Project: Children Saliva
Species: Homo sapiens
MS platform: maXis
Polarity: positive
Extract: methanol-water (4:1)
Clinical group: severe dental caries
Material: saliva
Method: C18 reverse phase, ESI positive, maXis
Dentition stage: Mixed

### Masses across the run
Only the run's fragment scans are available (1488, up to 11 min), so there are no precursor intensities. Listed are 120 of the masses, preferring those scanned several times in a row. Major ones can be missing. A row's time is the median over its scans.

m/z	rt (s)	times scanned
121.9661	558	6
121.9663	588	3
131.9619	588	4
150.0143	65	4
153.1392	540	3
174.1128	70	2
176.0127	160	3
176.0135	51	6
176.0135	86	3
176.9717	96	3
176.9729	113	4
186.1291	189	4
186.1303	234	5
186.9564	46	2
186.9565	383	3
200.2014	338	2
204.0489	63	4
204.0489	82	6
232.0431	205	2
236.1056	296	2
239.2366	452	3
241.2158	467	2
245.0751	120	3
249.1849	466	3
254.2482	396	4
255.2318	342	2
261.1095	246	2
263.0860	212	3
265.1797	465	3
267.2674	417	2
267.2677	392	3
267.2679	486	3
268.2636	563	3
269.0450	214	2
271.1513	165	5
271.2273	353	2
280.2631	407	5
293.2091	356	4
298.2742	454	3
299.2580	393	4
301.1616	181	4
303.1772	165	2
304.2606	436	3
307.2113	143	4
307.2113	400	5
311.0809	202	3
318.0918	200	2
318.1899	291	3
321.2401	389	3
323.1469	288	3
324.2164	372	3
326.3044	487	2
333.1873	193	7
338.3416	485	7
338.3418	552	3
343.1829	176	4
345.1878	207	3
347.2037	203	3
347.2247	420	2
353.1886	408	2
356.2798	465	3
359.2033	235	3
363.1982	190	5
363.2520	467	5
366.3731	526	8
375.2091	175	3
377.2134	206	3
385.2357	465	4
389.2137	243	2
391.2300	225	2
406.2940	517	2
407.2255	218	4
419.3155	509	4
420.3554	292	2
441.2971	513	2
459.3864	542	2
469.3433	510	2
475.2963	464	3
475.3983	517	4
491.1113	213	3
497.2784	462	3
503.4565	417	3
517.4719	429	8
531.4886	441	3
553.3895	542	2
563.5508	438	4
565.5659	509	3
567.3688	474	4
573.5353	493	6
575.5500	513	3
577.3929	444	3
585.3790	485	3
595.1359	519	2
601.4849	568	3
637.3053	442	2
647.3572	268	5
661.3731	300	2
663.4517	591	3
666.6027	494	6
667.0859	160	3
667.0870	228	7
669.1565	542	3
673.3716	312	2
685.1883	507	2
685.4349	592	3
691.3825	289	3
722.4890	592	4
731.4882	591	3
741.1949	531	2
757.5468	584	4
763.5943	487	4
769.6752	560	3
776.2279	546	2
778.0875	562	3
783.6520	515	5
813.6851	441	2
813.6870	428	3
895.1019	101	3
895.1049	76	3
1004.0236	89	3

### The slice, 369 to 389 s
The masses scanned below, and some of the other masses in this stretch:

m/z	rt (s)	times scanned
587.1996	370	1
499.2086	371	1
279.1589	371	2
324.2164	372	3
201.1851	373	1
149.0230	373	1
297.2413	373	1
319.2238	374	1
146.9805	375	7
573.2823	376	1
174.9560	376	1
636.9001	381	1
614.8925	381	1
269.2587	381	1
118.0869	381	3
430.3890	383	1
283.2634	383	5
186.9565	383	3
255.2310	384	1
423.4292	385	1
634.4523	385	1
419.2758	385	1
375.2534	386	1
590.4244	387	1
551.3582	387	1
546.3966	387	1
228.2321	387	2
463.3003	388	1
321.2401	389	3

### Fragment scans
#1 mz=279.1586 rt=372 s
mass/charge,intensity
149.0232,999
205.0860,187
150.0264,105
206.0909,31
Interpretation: Ion C16H23O4+, likely [M+H]+ of C16H22O4; structure open. Class: Benzene and substituted derivatives.
Assigned peaks: 149.0232 = C8H5O3+ loss of C8H18O; 205.0860 = C12H13O3+ loss of C4H10O
Ranked candidates for C16H22O4 [M+H]+: 12% Dibutyl phthalate, CCCCOC(=O)c1ccccc1C(=O)OCCCC; 88% other

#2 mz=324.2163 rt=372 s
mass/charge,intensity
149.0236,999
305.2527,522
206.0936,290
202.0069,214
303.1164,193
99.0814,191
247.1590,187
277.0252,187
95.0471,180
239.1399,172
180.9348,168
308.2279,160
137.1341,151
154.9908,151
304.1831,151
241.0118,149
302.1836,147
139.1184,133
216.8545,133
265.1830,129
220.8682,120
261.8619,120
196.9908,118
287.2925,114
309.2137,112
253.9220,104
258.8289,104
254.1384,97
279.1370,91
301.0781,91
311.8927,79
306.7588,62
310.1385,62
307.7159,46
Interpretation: Ion formula probably C18H30NO4+. Much of the strong signal is not assigned to this ion.

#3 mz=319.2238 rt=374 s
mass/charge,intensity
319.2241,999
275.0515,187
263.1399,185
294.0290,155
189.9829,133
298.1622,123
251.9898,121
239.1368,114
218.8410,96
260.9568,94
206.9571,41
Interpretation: The ion is C18H32NaO3+. This ion alone may not settle the call. Much of the strong signal is not assigned to this ion.

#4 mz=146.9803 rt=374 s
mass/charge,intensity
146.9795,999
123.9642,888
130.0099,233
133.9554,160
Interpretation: Likely inorganic or metal-containing ion. This scan alone may not settle the call.

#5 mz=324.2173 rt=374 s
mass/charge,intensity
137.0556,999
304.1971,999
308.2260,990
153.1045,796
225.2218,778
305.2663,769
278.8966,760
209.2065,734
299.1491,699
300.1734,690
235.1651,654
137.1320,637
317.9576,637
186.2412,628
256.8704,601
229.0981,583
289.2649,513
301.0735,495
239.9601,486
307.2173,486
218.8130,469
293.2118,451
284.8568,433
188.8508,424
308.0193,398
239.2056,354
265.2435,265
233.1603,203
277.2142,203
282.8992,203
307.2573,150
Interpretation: Ion formula probably C18H30NO4+. Much of the strong signal is not assigned to this ion.

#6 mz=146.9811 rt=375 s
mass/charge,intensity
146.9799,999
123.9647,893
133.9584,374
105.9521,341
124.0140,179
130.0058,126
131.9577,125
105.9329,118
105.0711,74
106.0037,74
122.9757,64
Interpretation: Likely inorganic or metal-containing ion.

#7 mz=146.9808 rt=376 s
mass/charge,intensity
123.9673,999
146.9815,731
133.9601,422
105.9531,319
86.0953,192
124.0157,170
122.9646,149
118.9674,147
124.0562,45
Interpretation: Likely inorganic or metal-containing ion.

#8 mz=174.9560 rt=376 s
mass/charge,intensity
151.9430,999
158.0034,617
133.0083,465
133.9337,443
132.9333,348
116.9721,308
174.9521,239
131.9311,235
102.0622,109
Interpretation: Likely inorganic or metal-containing ion. This scan alone may not settle the call.

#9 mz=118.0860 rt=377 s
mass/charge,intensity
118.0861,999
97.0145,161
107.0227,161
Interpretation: The ion is C5H12NO2+.

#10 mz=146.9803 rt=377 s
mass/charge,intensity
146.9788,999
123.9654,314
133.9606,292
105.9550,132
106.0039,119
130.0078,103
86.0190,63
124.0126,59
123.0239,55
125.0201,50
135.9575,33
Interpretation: Likely inorganic or metal-containing ion.

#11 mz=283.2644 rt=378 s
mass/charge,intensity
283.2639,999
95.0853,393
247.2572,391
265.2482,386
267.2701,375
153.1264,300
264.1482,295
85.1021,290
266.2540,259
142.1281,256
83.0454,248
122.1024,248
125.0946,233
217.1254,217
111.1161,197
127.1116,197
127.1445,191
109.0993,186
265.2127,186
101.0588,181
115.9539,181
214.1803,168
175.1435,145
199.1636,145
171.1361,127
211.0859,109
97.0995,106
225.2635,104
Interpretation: Ion formula probably C18H35O2+. Much of the strong signal is not assigned to this ion.

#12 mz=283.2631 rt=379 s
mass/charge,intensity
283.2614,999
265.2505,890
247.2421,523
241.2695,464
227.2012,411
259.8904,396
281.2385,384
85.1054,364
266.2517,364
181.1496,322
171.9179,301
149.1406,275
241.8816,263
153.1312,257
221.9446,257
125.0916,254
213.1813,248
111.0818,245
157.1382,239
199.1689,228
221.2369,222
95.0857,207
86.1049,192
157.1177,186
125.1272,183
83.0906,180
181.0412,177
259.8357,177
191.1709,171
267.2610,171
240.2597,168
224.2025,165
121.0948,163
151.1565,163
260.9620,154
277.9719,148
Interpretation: The ion is C18H35O2+. Much of the strong signal is not assigned to this ion.

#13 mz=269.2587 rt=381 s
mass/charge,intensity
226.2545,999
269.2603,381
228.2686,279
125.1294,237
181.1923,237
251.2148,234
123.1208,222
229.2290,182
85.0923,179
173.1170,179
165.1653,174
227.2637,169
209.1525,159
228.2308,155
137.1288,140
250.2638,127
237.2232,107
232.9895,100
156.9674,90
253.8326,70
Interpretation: Ion formula probably C16H33N2O+. This scan alone may not settle the call.

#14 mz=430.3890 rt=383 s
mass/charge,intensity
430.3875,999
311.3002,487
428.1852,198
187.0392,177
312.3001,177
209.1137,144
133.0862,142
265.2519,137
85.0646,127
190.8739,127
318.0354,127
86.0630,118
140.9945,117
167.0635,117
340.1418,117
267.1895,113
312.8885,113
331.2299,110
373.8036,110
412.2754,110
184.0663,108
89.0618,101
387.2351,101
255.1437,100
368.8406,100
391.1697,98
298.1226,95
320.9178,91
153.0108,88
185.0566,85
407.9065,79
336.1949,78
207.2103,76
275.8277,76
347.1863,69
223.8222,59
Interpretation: Ion formula probably C25H52NO4+. This scan alone may not settle the call.

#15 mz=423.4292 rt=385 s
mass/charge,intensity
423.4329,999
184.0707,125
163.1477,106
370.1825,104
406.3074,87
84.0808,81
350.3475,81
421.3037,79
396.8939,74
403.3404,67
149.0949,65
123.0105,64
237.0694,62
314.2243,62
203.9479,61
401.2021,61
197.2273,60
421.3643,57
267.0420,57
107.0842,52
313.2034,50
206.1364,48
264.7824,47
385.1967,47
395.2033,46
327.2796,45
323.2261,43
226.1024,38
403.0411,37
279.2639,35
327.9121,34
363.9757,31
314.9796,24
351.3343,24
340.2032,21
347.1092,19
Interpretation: Fragments with one fitting formula: 163.1477 C12H19+, 84.0808 C5H10N+. Possible markers: 84.0808 (lysine or pipecolate immonium). No confident formula. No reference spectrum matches.

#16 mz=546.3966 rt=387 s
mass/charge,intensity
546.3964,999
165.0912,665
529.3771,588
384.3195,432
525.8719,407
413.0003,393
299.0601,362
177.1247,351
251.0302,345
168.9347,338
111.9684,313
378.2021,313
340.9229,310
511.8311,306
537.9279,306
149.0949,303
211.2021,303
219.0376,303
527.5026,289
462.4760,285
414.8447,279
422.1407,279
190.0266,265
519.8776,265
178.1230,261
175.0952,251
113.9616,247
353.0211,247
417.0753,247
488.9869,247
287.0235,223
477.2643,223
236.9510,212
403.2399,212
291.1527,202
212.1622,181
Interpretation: Ion formula probably C29H56NO8+. This scan alone may not settle the call. Much of the strong signal is not assigned to this ion.

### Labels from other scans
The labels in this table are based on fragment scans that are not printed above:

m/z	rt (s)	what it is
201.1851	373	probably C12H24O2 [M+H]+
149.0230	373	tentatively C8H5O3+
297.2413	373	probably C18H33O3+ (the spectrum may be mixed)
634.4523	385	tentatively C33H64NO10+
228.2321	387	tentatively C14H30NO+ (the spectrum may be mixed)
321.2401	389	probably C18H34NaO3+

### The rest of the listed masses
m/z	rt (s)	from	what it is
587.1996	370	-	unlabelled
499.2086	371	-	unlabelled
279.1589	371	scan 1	probably C16H22O4 [M+H]+
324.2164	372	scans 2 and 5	tentatively C18H30NO4+ (the spectrum may be mixed)
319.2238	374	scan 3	probably C18H32NaO3+ (the spectrum may be mixed)
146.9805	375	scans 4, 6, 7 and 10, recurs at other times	probably an inorganic or metal-containing ion (perhaps background, or a peak's tail)
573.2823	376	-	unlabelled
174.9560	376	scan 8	probably an inorganic or metal-containing ion
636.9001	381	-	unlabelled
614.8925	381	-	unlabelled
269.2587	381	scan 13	tentatively C16H33N2O+
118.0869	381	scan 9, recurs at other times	probably C5H12NO2+ (perhaps background, or a peak's tail)
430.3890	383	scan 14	tentatively C25H52NO4+
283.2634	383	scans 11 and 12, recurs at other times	tentatively C18H35O2+ (the spectrum may be mixed) (perhaps background, or a peak's tail)
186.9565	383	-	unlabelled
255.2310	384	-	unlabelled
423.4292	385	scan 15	unlabelled
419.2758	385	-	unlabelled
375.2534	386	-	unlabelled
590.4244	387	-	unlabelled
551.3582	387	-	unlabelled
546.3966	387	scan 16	tentatively C29H56NO8+ (the spectrum may be mixed)
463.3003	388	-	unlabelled